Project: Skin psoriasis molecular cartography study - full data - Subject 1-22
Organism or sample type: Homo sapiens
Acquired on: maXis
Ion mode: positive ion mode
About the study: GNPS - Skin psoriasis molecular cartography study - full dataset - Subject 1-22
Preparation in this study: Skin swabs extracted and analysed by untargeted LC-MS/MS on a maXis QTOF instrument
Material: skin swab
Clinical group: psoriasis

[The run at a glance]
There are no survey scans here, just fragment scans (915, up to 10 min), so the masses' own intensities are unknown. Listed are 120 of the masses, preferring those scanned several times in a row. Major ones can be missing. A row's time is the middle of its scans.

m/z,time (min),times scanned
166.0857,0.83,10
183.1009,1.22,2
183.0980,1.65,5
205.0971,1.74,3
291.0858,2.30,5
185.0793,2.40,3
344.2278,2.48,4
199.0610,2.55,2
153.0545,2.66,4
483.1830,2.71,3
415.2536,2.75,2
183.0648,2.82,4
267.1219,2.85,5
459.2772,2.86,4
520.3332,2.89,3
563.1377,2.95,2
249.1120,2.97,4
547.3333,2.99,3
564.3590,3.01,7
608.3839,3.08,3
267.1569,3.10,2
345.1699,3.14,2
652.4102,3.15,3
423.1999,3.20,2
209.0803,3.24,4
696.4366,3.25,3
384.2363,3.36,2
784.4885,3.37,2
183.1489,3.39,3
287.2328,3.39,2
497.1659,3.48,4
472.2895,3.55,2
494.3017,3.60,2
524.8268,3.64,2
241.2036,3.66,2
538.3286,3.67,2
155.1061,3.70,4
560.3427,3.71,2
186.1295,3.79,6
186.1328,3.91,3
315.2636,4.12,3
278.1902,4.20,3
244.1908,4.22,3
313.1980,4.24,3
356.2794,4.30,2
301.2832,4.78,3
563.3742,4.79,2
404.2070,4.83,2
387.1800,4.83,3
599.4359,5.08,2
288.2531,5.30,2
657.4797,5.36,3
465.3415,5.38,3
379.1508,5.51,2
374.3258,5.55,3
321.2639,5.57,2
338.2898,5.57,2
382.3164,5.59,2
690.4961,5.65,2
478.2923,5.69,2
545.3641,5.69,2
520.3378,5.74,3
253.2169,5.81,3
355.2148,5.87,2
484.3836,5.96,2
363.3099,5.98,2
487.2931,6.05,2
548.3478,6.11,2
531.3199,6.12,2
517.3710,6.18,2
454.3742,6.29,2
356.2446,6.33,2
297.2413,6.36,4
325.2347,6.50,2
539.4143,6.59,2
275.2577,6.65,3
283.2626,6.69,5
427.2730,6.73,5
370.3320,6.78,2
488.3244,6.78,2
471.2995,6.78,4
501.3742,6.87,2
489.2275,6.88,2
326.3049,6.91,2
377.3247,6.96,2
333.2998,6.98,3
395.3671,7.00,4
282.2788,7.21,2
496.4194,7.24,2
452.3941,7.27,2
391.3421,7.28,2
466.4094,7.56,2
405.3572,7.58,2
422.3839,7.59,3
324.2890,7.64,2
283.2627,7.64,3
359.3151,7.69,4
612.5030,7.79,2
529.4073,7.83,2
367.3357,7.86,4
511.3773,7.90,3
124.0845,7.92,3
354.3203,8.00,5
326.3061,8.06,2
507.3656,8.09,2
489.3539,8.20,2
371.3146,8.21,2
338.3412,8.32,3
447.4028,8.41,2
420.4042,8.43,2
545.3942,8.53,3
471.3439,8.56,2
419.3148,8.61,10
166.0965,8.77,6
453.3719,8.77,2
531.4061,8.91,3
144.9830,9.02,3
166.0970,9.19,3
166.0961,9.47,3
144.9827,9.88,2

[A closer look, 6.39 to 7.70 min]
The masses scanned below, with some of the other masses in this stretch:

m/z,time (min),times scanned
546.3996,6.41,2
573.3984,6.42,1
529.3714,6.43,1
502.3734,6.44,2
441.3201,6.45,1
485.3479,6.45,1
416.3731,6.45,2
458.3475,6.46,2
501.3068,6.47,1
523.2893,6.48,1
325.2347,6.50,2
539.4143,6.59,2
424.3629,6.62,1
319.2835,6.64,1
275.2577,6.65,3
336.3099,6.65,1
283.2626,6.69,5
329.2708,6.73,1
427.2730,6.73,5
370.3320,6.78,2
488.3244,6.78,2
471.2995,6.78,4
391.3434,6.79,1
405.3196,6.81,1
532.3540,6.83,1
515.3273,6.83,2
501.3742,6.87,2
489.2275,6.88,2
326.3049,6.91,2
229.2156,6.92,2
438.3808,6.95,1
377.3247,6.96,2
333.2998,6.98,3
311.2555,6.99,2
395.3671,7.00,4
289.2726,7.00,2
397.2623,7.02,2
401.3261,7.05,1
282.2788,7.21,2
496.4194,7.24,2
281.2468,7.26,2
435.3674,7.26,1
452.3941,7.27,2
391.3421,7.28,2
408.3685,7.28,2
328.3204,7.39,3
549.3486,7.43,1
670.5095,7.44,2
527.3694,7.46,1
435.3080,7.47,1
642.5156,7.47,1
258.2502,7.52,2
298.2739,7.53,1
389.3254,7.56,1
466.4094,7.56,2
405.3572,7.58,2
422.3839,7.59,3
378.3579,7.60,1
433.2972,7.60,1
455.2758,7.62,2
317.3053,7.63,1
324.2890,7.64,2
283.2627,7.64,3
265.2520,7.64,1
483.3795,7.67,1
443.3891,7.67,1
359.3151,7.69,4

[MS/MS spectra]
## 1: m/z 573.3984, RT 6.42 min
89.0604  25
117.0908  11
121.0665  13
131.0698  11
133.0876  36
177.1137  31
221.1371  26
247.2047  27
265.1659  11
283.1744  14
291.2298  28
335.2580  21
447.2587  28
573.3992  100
Ion formula probably C31H57O9+.
Assigned peaks:
  m/z 573.3992 C31H57O9+ precursor
  m/z 447.2587 C22H39O9+ (loss of C9H18)
  m/z 335.2580 C21H35O3+
  m/z 291.2298 C19H31O2+
  m/z 283.1744 C12H27O7+
  m/z 265.1659 C12H25O6+
  m/z 247.2047 C17H27O+
  m/z 131.0698 C6H11O3+
  m/z 117.0908 C6H13O2+
Structure candidates for C31H56O9 [M+H]+, most likely first:
  0.38 CCCCCCCCCc1ccc(OCCOCCOCCOCCOCCOCCOCCOCCO)cc1
  0.62 not listed

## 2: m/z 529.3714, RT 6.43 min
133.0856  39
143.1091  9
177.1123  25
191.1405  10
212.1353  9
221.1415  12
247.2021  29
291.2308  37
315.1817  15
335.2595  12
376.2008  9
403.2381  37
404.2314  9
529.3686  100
Ion formula probably C29H53O8+. A better scan would help confirm this.

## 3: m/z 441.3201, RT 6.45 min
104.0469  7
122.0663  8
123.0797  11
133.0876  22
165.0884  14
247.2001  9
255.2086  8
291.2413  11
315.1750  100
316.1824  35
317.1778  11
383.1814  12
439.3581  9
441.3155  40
Ion formula probably C25H45O6+. A better scan would help confirm this. Much of the strong signal is not assigned to this ion.

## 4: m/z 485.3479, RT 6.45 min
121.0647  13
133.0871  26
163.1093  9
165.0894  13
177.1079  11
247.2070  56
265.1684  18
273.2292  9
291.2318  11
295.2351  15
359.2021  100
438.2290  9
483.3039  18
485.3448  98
Likely formula C27H48O7 ([M+H]+, ion C27H49O7+).

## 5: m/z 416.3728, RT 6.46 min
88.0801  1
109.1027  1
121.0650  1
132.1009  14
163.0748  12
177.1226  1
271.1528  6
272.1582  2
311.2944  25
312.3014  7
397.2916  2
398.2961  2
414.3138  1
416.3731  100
Likely formula C24H49NO4 ([M+H]+, ion C24H50NO4+). Class: Fatty Acyls.
Assigned peaks:
  m/z 416.3731 C24H50NO4+ precursor
  m/z 311.2944 C20H39O2+ (loss of C4H11NO2)
  m/z 132.1009 C6H14NO2+
  m/z 121.0650 C8H9O+
Structure candidates for C24H49NO4 [M+H]+, most likely first:
  0.35 CCCCCCCCCCCCCCCCCC(=O)OCCN(CCO)CCO
  0.65 not listed

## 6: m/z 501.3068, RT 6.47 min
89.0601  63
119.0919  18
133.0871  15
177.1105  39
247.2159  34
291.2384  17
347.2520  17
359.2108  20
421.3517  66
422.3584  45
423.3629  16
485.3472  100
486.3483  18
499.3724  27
Ion formula probably C23H49O9S+. Another ion of the same compound would help confirm this. Much of the strong signal is not assigned to this ion.

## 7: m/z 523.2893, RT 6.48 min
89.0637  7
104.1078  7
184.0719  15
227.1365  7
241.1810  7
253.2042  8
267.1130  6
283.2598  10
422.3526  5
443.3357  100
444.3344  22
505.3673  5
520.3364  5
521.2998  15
[M+Na]+ of C23H48O9S; a weak lead is CCCCCCCCCCCCCOCCOCCOCCOCCOCCOS(=O)(=O)O or something close to it. A better scan would help confirm this.
Assigned peaks:
  m/z 443.3357 C23H48NaO6+ (loss of SO3)
  m/z 241.1810 C14H25O3+

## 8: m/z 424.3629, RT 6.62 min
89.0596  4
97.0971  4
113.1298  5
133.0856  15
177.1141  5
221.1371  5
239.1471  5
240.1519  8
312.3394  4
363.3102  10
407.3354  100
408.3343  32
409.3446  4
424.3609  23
Composition C22H50NO6+; not identified further. Class: Organooxygen compounds.
Assigned peaks:
  m/z 424.3609 C22H50NO6+ precursor
  m/z 408.3343 C21H46NO6+ (loss of CH4)
  m/z 407.3354 C22H47O6+ (loss of NH3)
  m/z 363.3102 C20H43O5+ (loss of C2H7NO)
  m/z 239.1471 C10H23O6+ (loss of C12H27N)

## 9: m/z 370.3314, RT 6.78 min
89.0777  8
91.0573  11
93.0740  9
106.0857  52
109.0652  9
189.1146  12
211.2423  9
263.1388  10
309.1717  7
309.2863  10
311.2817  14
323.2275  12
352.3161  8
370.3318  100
Composition C22H44NO3+; not identified further.
Assigned peaks:
  m/z 370.3318 C22H44NO3+ precursor
  m/z 211.2423 C15H31+ (loss of C7H13NO3)
  m/z 109.0652 C7H9O+
  m/z 106.0857 C4H12NO2+

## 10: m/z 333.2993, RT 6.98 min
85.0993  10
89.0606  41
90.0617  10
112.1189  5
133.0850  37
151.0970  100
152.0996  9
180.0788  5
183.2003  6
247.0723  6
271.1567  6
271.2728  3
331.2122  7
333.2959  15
Likely formula C19H40O4 ([M+H]+, ion C19H41O4+). Class: Organooxygen compounds.
Assigned peaks:
  m/z 333.2959 C19H41O4+ precursor
  m/z 151.0970 C6H15O4+ (loss of C13H26)
Structure candidates for C19H40O4 [M+H]+, most likely first:
  0.51 2-[2-(2-tridecoxyethoxy)ethoxy]ethanol, CCCCCCCCCCCCCOCCOCCOCCO
  0.05 2-[2-[2-(11-methyldodecoxy)ethoxy]ethoxy]ethanol, CC(C)CCCCCCCCCCOCCOCCOCCO
  0.44 not listed

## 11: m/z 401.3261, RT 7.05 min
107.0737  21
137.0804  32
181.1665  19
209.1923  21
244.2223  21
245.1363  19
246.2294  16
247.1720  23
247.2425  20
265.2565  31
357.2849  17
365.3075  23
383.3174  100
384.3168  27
Ion formula probably C23H45O5+.

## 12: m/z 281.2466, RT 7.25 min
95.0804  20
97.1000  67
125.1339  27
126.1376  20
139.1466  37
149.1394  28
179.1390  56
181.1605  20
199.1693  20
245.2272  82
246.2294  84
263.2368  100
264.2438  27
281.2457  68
Composition C18H33O2+; not identified further. Much of the strong signal is not assigned to this ion.

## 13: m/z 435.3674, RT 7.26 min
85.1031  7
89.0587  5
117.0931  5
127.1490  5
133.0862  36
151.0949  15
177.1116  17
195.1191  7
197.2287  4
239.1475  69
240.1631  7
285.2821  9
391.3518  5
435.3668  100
Likely formula C24H50O6 ([M+H]+, ion C24H51O6+). Class: Organooxygen compounds.
Assigned peaks:
  m/z 435.3668 C24H51O6+ precursor
  m/z 239.1475 C10H23O6+ (loss of C14H28)
  m/z 127.1490 C9H19+
Structure candidates for C24H50O6 [M+H]+, most likely first:
  0.43 CCCCCCCCCCCCCCOCCOCCOCCOCCOCCO
  0.06 CCCCCCCOCCOCCOCCOCCOCCOCCCCCCC
  0.05 CCCCCCCCOCCOCCOCCOCCOCCOCCCCCC
  0.04 CCCCCCCCCCOCCOCCOCCOCCOCCOCCCC
  0.42 not listed

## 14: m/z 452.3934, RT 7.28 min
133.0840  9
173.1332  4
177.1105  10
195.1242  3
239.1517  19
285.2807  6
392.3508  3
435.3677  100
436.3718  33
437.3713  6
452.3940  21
Appears at about the same time as scan 13, and the two masses fit one molecule, C24H50O6, as [M+H]+ there and [M+NH4]+ here. That would make the ion C24H54NO6+.
Assigned peaks:
  m/z 452.3940 C24H54NO6+ precursor
  m/z 435.3677 C24H51O6+ (loss of NH3)

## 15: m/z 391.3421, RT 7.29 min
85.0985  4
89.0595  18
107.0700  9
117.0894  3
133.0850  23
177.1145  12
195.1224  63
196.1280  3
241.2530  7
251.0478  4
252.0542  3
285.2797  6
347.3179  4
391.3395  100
Likely formula C22H46O5 ([M+H]+, ion C22H47O5+). Class: Organooxygen compounds.
Assigned peaks:
  m/z 391.3395 C22H47O5+ precursor
  m/z 347.3179 C20H43O4+ (loss of C2H4O)
  m/z 285.2797 C18H37O2+ (loss of C4H10O3)
  m/z 241.2530 C16H33O+ (loss of C6H14O4)
  m/z 195.1224 C8H19O5+ (loss of C14H28)
  m/z 107.0700 C4H11O3+
Structure candidates for C22H46O5 [M+H]+, most likely first:
  0.48 2-[2-[2-(2-tetradecoxyethoxy)ethoxy]ethoxy]ethanol, CCCCCCCCCCCCCCOCCOCCOCCOCCO
  0.52 not listed

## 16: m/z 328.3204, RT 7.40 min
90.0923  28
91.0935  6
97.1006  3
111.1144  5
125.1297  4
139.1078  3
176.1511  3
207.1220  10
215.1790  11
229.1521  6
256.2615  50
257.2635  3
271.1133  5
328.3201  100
Composition C20H42NO2+; not identified further.
Assigned peaks:
  m/z 328.3201 C20H42NO2+ precursor
  m/z 256.2615 C16H34NO+ (loss of C4H8O)
  m/z 97.1006 C7H13+
  m/z 90.0923 C4H12NO+

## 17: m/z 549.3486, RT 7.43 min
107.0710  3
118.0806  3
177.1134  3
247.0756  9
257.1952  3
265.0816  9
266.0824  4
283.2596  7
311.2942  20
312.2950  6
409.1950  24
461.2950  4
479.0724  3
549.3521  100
No formula scored well. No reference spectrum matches.

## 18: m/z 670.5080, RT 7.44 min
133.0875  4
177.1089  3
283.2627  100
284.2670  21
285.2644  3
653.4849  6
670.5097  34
[M+NH4]+ of C34H68O11; probably CCCCCCCCCCCCCCCC(=O)OCCOCCOCCOCCOCCOCCOCCOCCOCCO or a near isomer. Class: Fatty Acyls.
Assigned peaks:
  m/z 670.5097 C34H72NO11+ precursor
  m/z 653.4849 C34H69O11+ (loss of NH3)
  m/z 283.2627 C18H35O2+

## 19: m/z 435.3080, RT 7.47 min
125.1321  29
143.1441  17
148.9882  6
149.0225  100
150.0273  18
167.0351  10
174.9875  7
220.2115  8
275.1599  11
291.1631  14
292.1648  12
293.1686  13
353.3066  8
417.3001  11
Ion formula probably C26H43O5+. A better scan would help confirm this.
Assigned peaks:
  m/z 417.3001 C26H41O4+ (loss of H2O)
  m/z 353.3066 C22H41O3+ (loss of C4H2O2)
  m/z 292.1648 C17H24O4+•
  m/z 149.0225 C8H5O3+
  m/z 143.1441 C9H19O+
  m/z 125.1321 C9H17+

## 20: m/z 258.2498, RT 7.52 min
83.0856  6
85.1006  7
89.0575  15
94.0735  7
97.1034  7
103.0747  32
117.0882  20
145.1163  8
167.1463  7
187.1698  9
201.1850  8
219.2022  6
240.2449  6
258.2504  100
No formula scored well. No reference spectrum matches.

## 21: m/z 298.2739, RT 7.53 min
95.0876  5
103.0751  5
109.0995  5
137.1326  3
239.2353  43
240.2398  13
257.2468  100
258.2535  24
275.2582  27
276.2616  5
Composition C18H36NO2+; not identified further.
Assigned peaks:
  m/z 257.2468 C16H33O2+ (loss of C2H3N)
  m/z 239.2353 C16H31O+ (loss of C2H5NO)
  m/z 103.0751 C5H11O2+ (loss of C13H25N)

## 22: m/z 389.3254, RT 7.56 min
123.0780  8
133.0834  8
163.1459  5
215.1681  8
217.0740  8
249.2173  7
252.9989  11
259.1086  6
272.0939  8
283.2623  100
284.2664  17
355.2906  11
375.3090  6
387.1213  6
[M+H]+ of C22H44O5; a weak lead is 2-[2-(2-hydroxyethoxy)ethoxy]ethyl hexadecanoate, CCCCCCCCCCCCCCCC(=O)OCCOCCOCCO or something close to it.
Assigned peaks:
  m/z 375.3090 C21H43O5+ (loss of CH2)
  m/z 283.2623 C18H35O2+ (loss of C4H10O3)

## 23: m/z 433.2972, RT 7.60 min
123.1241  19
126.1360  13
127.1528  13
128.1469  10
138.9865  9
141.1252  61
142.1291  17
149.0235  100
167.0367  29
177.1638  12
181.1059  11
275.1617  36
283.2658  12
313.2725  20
Composition C26H41O5+; not identified further. A better scan would help confirm this.

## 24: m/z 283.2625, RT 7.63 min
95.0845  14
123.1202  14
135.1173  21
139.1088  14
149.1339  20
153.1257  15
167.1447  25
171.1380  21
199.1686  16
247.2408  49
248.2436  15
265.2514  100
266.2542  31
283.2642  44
Composition C18H35O2+; not identified further.
Assigned peaks:
  m/z 283.2642 C18H35O2+ precursor
  m/z 265.2514 C18H33O+ (loss of H2O)
  m/z 247.2408 C18H31+ (loss of 2 H2O)
  m/z 199.1686 C12H23O2+ (loss of C6H12)
  m/z 171.1380 C10H19O2+ (loss of C8H16)
  m/z 135.1173 C10H15+
  m/z 95.0845 C7H11+ (loss of C11H24O2)

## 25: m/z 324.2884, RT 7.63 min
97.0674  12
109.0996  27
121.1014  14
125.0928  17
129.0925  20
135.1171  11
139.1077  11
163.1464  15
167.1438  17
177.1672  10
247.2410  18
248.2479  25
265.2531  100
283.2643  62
Composition C20H38NO2+; not identified further.
Assigned peaks:
  m/z 283.2643 C18H35O2+ (loss of C2H3N)
  m/z 265.2531 C18H33O+ (loss of C2H5NO)
  m/z 247.2410 C18H31+ (loss of C2H7NO2)
  m/z 167.1438 C11H19O+ (loss of C9H19NO)
  m/z 135.1171 C10H15+ (loss of C10H23NO2)
  m/z 121.1014 C9H13+

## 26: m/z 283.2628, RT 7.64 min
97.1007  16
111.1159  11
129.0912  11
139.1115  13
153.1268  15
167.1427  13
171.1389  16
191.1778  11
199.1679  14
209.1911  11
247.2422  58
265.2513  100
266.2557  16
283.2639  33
Composition C18H35O2+; not identified further.
Assigned peaks:
  m/z 283.2639 C18H35O2+ precursor
  m/z 265.2513 C18H33O+ (loss of H2O)
  m/z 247.2422 C18H31+ (loss of 2 H2O)
  m/z 209.1911 C14H25O+ (loss of C4H10O)
  m/z 199.1679 C12H23O2+ (loss of C6H12)
  m/z 171.1389 C10H19O2+ (loss of C8H16)
  m/z 167.1427 C11H19O+ (loss of C7H16O)
  m/z 153.1268 C10H17O+ (loss of C8H18O)
  m/z 139.1115 C9H15O+ (loss of C9H20O)
  m/z 129.0912 C7H13O2+ (loss of C11H22)
  m/z 111.1159 C8H15+ (loss of C10H20O2)
  m/z 97.1007 C7H13+ (loss of C11H22O2)

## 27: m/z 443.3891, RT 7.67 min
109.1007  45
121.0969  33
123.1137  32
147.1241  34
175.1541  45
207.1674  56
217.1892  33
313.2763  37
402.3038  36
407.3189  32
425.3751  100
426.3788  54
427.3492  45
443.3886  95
Composition C30H51O2+; not identified further. Much of the strong signal is not assigned to this ion.

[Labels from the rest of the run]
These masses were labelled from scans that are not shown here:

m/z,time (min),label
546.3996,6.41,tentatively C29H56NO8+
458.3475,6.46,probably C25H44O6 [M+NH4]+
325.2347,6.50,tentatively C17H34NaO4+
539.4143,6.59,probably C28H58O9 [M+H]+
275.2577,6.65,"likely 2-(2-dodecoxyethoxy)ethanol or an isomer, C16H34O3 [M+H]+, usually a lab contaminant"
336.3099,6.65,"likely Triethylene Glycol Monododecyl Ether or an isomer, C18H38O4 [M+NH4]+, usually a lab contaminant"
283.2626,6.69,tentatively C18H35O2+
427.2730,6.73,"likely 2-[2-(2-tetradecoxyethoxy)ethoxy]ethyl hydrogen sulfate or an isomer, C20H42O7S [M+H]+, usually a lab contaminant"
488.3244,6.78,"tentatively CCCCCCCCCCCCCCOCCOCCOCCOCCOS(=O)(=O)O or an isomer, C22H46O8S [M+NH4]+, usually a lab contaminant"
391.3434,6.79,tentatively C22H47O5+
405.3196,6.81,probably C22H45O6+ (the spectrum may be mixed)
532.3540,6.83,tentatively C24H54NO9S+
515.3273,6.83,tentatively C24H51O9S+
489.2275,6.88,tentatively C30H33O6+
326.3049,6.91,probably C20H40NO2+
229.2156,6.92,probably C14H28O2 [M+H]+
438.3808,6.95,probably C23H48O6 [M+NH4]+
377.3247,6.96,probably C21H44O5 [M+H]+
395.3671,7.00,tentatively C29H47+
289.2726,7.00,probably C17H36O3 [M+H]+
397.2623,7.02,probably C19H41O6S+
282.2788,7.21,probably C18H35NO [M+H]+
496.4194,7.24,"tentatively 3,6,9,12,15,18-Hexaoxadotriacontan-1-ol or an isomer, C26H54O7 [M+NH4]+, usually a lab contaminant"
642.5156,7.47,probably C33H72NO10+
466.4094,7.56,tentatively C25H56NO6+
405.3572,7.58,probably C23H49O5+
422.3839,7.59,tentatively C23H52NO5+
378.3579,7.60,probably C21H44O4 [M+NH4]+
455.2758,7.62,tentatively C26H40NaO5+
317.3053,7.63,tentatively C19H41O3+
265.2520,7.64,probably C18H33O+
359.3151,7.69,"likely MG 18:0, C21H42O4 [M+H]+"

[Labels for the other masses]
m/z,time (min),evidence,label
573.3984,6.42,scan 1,tentatively C31H57O9+
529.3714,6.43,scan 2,tentatively C29H53O8+
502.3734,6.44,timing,probably [M+NH4]+ of the molecule that gives 485.3479 (C27H48O7)
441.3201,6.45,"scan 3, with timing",probably [M+H]+ of the molecule that gives 458.3475 (C25H44O6)
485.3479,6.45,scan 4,probably C27H48O7 [M+H]+
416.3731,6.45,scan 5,probably C24H49NO4 [M+H]+
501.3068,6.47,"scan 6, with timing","probably [M+H]+ of the molecule that gives 523.2893 (tentatively CCCCCCCCCCCCCOCCOCCOCCOCCOCCOS(=O)(=O)O or an isomer), usually a lab contaminant"
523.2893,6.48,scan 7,"tentatively CCCCCCCCCCCCCOCCOCCOCCOCCOCCOS(=O)(=O)O or an isomer, C23H48O9S [M+Na]+, usually a lab contaminant"
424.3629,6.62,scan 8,C22H50NO6+
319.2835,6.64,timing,"probably [M+H]+ of the molecule that gives 336.3099 (likely Triethylene Glycol Monododecyl Ether or an isomer), usually a lab contaminant"
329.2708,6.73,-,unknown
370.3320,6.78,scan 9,C22H44NO3+
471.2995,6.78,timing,"probably [M+H]+ of the molecule that gives 488.3244 (tentatively CCCCCCCCCCCCCCOCCOCCOCCOCCOS(=O)(=O)O or an isomer), usually a lab contaminant"
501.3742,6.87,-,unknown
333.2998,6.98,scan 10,probably C19H40O4 [M+H]+
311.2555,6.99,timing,probably [M+Na]+ of the molecule that gives 289.2726 (C17H36O3)
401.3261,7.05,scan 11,tentatively C23H45O5+
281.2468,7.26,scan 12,probably C18H33O2+ (the spectrum may be mixed)
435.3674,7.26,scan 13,"probably C24H50O6 [M+H]+, in a PEG-type series, so probably a contaminant"
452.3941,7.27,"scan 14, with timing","probably [M+NH4]+ of the molecule that gives 435.3674 (C24H50O6), in a PEG-type series, so probably a contaminant"
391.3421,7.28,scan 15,"probably C22H46O5 [M+H]+, in a PEG-type series, so probably a contaminant"
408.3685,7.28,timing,"probably [M+NH4]+ of the molecule that gives 391.3421 (C22H46O5), in a PEG-type series, so probably a contaminant"
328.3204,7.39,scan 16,C20H42NO2+
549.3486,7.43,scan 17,unknown
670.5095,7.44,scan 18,"likely CCCCCCCCCCCCCCCC(=O)OCCOCCOCCOCCOCCOCCOCCOCCOCCO or an isomer, C34H68O11 [M+NH4]+, usually a lab contaminant"
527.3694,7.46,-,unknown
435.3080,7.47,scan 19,tentatively C26H43O5+
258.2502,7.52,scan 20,unknown
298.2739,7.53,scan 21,C18H36NO2+
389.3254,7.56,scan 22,"tentatively 2-[2-(2-hydroxyethoxy)ethoxy]ethyl hexadecanoate or an isomer, C22H44O5 [M+H]+, usually a lab contaminant"
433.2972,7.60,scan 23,probably C26H41O5+
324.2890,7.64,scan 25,C20H38NO2+
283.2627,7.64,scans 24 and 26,C18H35O2+
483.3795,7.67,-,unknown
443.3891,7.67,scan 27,probably C30H51O2+ (the spectrum may be mixed)

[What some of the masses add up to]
- At 6.45 min, 2 masses probably come from one molecule, C27H48O7: 485.3479 [M+H]+ and 502.3734 [M+NH4]+.
- At 6.46 min, 2 masses probably come from one molecule, C25H44O6: 458.3475 [M+NH4]+ and 441.3201 [M+H]+.
- At 6.48 min, 2 masses probably come from one molecule, tentatively CCCCCCCCCCCCCOCCOCCOCCOCCOCCOS(=O)(=O)O or an isomer (C23H48O9S), usually a lab contaminant: 523.2893 [M+Na]+ and 501.3068 [M+H]+.
- At 6.65 min, 2 masses probably come from one molecule, likely Triethylene Glycol Monododecyl Ether or an isomer (C18H38O4), usually a lab contaminant: 336.3099 [M+NH4]+ and 319.2835 [M+H]+.
- At 6.78 min, 2 masses probably come from one molecule, tentatively CCCCCCCCCCCCCCOCCOCCOCCOCCOS(=O)(=O)O or an isomer (C22H46O8S), usually a lab contaminant: 488.3244 [M+NH4]+ and 471.2995 [M+H]+.
- At 7.00 min, 2 masses probably come from one molecule, C17H36O3: 289.2726 [M+H]+ and 311.2555 [M+Na]+.
- At 7.26 min, 2 masses probably come from one molecule, C24H50O6, in a PEG-type series, so probably a contaminant: 435.3674 [M+H]+ and 452.3941 [M+NH4]+.
- At 7.28 min, 2 masses probably come from one molecule, C22H46O5, in a PEG-type series, so probably a contaminant: 391.3421 [M+H]+ and 408.3685 [M+NH4]+.